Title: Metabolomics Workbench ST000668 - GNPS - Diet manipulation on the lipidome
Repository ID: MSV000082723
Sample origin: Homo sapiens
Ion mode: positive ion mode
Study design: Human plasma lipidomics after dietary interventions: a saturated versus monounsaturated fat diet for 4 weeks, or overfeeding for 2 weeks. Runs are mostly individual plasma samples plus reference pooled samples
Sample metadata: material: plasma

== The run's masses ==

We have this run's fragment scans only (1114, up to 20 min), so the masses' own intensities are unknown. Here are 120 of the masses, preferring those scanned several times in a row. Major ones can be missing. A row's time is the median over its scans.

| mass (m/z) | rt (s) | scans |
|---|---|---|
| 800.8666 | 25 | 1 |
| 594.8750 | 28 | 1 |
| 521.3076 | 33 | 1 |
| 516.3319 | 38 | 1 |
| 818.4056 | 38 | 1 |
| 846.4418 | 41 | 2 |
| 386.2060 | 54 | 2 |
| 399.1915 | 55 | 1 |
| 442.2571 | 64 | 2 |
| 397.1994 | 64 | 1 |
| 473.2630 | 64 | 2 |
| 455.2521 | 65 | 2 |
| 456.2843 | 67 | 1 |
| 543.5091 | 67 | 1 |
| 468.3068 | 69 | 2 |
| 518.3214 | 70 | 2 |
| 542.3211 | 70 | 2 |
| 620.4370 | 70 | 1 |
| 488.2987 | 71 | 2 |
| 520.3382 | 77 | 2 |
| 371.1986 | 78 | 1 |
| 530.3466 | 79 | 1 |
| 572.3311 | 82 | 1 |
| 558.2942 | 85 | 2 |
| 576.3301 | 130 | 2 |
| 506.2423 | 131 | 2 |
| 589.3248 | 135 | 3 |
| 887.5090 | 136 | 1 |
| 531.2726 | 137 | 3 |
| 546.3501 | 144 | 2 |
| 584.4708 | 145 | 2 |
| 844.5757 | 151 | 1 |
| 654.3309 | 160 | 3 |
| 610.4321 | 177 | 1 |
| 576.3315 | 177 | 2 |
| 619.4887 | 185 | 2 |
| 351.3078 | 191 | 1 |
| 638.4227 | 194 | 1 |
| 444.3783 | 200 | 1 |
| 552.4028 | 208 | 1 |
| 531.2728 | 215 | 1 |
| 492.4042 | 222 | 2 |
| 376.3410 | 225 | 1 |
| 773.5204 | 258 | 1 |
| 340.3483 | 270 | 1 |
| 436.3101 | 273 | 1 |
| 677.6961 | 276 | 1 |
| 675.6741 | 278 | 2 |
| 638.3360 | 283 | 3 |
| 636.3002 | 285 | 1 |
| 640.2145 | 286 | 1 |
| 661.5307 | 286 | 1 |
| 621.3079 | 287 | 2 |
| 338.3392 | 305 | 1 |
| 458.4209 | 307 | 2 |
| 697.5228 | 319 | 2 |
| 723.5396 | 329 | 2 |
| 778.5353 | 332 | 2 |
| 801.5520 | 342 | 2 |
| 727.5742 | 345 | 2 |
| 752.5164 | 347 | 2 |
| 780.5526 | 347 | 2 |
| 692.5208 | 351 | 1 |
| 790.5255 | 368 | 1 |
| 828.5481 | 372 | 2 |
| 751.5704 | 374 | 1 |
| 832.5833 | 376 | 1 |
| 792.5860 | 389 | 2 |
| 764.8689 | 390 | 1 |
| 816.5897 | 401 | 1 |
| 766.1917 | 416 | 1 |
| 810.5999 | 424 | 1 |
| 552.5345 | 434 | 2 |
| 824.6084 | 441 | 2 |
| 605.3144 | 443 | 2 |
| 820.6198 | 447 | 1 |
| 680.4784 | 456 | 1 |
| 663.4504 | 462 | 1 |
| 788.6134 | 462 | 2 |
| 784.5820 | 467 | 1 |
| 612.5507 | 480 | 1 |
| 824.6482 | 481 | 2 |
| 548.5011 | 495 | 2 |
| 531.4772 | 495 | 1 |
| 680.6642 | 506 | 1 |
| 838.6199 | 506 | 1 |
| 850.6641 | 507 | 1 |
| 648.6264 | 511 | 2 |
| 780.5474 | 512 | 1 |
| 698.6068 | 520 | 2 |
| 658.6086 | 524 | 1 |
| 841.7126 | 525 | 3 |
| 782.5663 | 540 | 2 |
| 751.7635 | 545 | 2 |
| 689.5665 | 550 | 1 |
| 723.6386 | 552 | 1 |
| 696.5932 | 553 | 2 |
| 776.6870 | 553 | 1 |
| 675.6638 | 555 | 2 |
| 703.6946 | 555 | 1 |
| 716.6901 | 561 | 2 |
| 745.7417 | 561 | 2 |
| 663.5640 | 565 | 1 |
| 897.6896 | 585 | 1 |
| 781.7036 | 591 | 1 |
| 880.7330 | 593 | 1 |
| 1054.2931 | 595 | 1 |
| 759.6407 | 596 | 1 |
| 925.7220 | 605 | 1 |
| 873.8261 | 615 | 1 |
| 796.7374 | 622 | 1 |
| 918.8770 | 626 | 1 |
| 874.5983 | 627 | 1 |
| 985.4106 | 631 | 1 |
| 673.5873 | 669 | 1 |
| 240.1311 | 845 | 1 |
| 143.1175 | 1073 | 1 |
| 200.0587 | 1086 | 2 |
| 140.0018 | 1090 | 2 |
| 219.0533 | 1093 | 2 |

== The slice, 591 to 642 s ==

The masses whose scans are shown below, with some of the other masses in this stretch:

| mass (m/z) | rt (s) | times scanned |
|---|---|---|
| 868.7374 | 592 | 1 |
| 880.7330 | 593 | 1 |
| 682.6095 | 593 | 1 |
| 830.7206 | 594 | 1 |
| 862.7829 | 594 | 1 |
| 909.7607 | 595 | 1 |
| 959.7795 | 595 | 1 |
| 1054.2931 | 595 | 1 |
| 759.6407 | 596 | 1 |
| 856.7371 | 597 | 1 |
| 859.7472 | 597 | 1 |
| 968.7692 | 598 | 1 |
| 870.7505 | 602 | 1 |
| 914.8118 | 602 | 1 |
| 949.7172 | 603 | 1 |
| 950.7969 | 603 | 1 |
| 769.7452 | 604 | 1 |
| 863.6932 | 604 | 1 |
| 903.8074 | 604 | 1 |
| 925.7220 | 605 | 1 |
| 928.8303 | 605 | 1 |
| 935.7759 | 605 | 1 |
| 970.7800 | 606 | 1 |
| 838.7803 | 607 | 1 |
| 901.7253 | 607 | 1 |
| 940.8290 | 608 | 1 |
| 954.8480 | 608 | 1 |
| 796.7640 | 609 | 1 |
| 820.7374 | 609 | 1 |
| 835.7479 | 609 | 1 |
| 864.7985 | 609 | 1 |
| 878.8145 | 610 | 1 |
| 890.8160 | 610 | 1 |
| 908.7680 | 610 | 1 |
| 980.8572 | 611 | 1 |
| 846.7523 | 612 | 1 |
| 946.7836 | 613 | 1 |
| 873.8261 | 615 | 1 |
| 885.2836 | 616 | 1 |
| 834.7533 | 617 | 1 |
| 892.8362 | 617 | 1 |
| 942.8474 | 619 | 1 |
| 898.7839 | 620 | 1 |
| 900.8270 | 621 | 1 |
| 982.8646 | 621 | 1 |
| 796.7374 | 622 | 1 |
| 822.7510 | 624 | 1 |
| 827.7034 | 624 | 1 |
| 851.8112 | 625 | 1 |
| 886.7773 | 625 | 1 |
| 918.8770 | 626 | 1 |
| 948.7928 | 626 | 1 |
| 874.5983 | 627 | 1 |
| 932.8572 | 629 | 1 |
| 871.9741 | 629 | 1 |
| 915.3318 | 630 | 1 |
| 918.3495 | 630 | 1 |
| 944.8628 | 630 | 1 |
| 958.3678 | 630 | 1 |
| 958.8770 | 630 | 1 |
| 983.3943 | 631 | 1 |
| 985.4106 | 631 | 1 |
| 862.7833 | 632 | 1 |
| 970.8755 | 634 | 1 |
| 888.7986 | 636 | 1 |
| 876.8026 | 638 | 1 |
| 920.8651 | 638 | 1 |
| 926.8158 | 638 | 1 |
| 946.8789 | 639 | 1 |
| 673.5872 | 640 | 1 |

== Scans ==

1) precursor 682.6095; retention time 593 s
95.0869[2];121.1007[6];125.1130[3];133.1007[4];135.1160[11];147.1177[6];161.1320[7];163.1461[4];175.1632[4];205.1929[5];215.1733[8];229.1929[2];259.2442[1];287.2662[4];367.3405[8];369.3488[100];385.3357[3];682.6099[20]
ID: Probably CE 18:2;O, C45H76O3, as [M+NH4]+. A better scan would help confirm this.
Annotated peaks:
682.6099 C45H80NO3+ precursor
369.3488 C27H45+
161.1320 C12H17+
135.1160 C10H15+
121.1007 C9H13+

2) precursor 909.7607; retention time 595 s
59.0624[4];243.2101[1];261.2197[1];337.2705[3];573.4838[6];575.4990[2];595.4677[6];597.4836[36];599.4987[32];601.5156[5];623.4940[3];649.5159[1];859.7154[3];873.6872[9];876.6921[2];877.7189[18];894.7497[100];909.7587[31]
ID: Tentative composition C57H101N2O6+. Another ion of the same compound would help confirm this.

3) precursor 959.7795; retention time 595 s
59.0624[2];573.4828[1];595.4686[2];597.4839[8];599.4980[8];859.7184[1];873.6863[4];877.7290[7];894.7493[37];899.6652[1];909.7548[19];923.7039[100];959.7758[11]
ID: Tentative composition C61H103N2O6+. Another ion of the same compound would help confirm this. Much of the strong signal is not assigned to this ion.

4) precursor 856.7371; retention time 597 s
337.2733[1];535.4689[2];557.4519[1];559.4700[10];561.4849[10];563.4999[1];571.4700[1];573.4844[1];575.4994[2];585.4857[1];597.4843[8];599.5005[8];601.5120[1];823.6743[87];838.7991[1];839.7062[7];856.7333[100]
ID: Composition C54H98NO6+; not identified further.

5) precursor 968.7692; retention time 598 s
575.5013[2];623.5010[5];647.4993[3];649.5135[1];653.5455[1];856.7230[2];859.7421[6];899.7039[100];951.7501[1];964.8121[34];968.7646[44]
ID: Composition C63H102NO6+; not identified further.

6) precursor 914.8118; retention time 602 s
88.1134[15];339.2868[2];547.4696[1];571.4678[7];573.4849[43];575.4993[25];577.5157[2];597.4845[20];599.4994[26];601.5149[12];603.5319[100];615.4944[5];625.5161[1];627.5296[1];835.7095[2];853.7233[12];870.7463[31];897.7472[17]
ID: Likely formula C58H104O6 ([M+NH4]+, ion C58H108NO6+). Class: Glycerolipids.
Annotated peaks:
615.4944 C39H67O5+
603.5319 C39H71O4+
601.5149 C39H69O4+
599.4994 C39H67O4+
575.4993 C37H67O4+
573.4849 C37H65O4+
571.4678 C37H63O4+

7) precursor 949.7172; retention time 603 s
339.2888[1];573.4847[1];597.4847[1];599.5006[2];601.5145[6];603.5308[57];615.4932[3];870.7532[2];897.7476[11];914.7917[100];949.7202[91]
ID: Composition C61H98NaO6+; not identified further. Another ion of the same compound would help confirm this.

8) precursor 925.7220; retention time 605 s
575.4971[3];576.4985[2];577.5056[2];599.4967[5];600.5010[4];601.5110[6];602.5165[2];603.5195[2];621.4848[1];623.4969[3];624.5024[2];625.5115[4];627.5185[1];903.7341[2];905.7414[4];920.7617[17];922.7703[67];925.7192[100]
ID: Tentative composition C59H98NaO6+.

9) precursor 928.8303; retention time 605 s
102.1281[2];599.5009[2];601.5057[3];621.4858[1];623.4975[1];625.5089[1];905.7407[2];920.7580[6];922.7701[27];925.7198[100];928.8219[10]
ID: Tentative composition C59H110NO6+. A better scan would help confirm this. Much of the strong signal is not assigned to this ion.

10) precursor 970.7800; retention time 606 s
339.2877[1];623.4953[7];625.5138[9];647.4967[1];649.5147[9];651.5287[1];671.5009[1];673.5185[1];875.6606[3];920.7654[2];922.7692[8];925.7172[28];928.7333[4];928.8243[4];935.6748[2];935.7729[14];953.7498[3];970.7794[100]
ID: Tentative composition C63H104NO6+.

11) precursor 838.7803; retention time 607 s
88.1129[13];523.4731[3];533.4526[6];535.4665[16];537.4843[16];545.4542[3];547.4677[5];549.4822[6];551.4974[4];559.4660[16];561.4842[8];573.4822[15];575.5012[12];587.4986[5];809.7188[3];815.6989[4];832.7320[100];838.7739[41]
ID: Tentative composition C52H104NO6+. A better scan would help confirm this.

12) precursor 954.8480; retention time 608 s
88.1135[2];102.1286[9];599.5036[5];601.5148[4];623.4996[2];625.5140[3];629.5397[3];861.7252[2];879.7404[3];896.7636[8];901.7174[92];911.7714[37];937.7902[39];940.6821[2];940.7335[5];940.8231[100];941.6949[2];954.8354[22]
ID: Tentative composition C61H112NO6+. Much of the strong signal is not assigned to this ion.

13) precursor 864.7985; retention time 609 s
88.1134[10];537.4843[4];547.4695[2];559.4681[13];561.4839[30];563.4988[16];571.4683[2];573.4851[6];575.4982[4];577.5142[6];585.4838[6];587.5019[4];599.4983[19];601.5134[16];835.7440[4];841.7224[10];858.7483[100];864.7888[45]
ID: Tentative composition C54H106NO6+. A better scan would help confirm this. Much of the strong signal is not assigned to this ion.

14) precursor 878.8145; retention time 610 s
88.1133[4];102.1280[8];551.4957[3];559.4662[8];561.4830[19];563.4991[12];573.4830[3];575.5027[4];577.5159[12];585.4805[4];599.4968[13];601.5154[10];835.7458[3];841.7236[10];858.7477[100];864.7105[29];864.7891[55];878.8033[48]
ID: Tentative composition C55H108NO6+.

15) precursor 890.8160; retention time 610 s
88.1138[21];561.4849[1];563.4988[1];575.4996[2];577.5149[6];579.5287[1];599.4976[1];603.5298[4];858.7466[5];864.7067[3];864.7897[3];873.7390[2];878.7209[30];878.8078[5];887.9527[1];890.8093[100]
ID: Composition C56H108NO6+; not identified further. A better scan would help confirm this.

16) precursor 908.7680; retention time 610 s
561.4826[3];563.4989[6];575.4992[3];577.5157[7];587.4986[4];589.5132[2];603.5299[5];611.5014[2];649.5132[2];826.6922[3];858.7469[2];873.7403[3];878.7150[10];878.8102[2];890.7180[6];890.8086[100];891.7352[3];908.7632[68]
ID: Tentative composition C58H102NO6+. Much of the strong signal is not assigned to this ion.

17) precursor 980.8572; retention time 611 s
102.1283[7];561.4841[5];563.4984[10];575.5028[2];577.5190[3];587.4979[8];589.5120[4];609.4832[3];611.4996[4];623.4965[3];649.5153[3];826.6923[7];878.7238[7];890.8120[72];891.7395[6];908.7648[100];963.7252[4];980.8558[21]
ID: Tentative composition C63H114NO6+. A better scan would help confirm this.
Annotated peaks:
980.8558 C63H114NO6+ precursor
908.7648 C58H102NO6+ (loss of C5H12)
826.6923 C52H92NO6+
611.4996 C40H67O4+
563.4984 C36H67O4+
561.4841 C36H65O4+

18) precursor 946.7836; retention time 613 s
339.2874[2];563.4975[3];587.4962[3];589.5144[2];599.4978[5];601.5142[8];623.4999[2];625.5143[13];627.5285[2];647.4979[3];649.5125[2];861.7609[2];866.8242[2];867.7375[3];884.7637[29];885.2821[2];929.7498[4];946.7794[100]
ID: Composition C61H104NO6+; not identified further.

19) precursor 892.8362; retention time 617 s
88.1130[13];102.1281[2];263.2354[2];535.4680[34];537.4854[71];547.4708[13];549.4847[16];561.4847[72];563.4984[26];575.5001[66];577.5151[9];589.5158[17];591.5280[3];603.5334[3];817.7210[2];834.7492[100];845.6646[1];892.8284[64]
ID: Tentative composition C56H110NO6+. A better scan would help confirm this.
Annotated peaks:
892.8284 C56H110NO6+ precursor
834.7492 C52H100NO6+ (loss of C4H10)
577.5151 C37H69O4+
563.4984 C36H67O4+
549.4847 C35H65O4+
537.4854 C34H65O4+
535.4680 C34H63O4+

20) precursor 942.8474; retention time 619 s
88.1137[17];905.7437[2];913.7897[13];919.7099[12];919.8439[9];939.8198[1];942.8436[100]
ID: Tentative composition C60H112NO6+. A better scan would help confirm this.

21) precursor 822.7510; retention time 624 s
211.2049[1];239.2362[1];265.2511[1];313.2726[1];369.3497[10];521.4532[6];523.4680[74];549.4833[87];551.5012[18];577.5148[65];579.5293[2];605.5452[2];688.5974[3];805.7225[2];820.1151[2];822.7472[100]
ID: Level 3: TG 48:1 | C51H96O6 | [M+NH4]+.
Annotated peaks:
822.7472 C51H100NO6+ precursor
577.5148 C37H69O4+
551.5012 C35H67O4+
549.4833 C35H65O4+
523.4680 C33H63O4+
521.4532 C33H61O4+
369.3497 C27H45+

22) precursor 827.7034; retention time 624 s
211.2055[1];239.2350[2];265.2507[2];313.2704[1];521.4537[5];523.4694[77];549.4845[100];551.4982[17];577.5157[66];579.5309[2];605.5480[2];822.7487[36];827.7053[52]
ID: Elutes with scan 21, and the two masses fit one molecule, C51H96O6, as [M+NH4]+ there and [M+Na]+ here. So this ion is probably C51H96NaO6+.
Annotated peaks:
827.7053 C51H96NaO6+ precursor
551.4982 C33H68NaO4+

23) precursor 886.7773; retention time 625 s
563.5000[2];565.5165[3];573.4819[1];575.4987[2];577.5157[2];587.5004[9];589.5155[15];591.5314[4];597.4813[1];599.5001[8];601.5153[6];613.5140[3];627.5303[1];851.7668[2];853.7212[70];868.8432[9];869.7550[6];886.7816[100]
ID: Composition C56H104NO6+; not identified further.

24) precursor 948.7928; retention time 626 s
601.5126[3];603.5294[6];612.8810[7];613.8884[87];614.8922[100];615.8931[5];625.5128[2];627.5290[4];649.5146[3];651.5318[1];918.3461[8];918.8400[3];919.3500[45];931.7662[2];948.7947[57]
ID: Tentative composition C61H106NO6+. Much of the strong signal is not assigned to this ion.

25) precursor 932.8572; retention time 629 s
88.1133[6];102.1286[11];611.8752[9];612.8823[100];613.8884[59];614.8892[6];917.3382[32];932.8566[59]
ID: Tentative composition C59H114NO6+. A better scan would help confirm this. Much of the strong signal is not assigned to this ion.

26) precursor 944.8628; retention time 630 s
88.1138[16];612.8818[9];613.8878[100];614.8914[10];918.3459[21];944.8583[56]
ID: Composition C60H114NO6+; not identified further. A better scan would help confirm this. Much of the strong signal is not assigned to this ion.

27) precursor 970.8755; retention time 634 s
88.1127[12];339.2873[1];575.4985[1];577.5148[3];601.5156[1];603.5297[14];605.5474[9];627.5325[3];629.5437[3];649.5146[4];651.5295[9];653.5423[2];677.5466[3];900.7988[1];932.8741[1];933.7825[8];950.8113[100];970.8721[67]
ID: Tentative composition C62H116NO6+. Much of the strong signal is not assigned to this ion.

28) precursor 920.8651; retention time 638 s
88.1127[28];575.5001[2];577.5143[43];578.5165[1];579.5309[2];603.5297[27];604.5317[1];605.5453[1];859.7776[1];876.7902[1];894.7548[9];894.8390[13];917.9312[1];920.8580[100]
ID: Tentative composition C58H114NO6+. Class: Glycerolipids.
Annotated peaks:
920.8580 C58H114NO6+ precursor
579.5309 C37H71O4+
577.5143 C37H69O4+

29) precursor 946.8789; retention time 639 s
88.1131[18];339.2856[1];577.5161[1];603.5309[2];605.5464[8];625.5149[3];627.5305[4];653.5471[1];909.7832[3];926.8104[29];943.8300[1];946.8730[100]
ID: Tentative composition C60H116NO6+.

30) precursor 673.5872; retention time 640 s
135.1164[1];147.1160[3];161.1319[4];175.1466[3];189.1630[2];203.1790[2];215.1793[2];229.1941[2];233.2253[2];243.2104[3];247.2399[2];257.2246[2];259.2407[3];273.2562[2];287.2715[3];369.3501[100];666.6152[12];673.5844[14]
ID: Probably CE 20:4, C47H76O2, as [M+H]+. A better scan would help confirm this.
Annotated peaks:
673.5844 C47H77O2+ precursor
369.3501 C27H45+

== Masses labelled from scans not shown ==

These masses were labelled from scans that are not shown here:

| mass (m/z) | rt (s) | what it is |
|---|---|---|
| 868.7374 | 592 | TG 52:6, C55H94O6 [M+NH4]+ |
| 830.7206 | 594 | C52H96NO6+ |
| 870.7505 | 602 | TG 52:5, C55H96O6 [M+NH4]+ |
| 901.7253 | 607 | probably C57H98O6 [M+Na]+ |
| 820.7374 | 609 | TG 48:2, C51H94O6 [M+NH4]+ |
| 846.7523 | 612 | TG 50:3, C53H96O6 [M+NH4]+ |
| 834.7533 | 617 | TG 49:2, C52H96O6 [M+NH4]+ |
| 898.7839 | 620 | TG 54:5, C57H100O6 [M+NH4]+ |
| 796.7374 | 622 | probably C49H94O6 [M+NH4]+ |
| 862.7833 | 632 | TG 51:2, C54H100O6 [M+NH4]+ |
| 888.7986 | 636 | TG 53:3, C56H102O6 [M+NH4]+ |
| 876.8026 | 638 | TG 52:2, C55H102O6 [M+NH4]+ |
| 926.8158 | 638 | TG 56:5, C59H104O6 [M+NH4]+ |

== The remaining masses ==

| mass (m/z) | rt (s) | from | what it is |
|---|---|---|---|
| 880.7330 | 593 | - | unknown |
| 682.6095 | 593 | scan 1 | likely CE 18:2;O, C45H76O3 [M+NH4]+ |
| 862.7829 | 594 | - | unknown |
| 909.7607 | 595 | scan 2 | tentatively C57H101N2O6+ |
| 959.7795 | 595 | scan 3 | tentatively C61H103N2O6+ (the spectrum may be mixed) |
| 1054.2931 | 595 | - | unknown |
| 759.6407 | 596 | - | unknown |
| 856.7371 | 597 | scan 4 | probably C54H98NO6+ |
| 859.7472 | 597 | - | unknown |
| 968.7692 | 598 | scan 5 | probably C63H102NO6+ |
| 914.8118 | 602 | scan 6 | probably C58H104O6 [M+NH4]+ |
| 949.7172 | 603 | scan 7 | probably C61H98NaO6+ |
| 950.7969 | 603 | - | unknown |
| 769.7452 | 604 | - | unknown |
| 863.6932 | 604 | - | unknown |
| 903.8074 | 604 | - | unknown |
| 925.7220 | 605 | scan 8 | tentatively C59H98NaO6+ |
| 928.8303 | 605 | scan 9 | tentatively C59H110NO6+ (the spectrum may be mixed) |
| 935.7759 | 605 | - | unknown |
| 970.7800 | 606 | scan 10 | tentatively C63H104NO6+ |
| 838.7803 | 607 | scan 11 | tentatively C52H104NO6+ |
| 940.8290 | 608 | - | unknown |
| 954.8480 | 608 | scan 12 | tentatively C61H112NO6+ (the spectrum may be mixed) |
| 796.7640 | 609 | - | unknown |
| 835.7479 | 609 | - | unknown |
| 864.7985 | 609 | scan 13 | tentatively C54H106NO6+ (the spectrum may be mixed) |
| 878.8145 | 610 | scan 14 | tentatively C55H108NO6+ |
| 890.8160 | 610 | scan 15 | probably C56H108NO6+ |
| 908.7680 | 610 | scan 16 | tentatively C58H102NO6+ (the spectrum may be mixed) |
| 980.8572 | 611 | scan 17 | tentatively C63H114NO6+ |
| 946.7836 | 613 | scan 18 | probably C61H104NO6+ |
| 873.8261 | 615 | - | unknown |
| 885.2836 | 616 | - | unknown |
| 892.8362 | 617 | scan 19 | tentatively C56H110NO6+ |
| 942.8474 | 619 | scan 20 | tentatively C60H112NO6+ |
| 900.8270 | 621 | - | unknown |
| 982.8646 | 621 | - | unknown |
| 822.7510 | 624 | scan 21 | TG 48:1, C51H96O6 [M+NH4]+ |
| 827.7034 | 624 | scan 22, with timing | probably [M+Na]+ of the molecule that gives 822.7510 (TG 48:1) |
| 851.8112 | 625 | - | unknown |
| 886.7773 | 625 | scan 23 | probably C56H104NO6+ |
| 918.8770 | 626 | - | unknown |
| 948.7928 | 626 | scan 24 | tentatively C61H106NO6+ (the spectrum may be mixed) |
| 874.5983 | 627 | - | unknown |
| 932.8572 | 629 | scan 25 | tentatively C59H114NO6+ (the spectrum may be mixed) |
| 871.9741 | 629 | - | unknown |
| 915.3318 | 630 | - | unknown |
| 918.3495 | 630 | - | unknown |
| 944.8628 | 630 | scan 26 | probably C60H114NO6+ (the spectrum may be mixed) |
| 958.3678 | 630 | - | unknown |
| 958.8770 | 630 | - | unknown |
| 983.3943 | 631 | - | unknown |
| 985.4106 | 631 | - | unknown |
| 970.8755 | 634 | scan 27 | tentatively C62H116NO6+ (the spectrum may be mixed) |
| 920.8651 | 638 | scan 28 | tentatively C58H114NO6+ |
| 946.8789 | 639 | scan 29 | tentatively C60H116NO6+ |
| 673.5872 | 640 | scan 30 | likely CE 20:4, C47H76O2 [M+H]+ |

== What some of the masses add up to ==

- At 624 s, 2 masses probably come from one molecule, TG 48:1 (C51H96O6): 822.7510 [M+NH4]+ and 827.7034 [M+Na]+.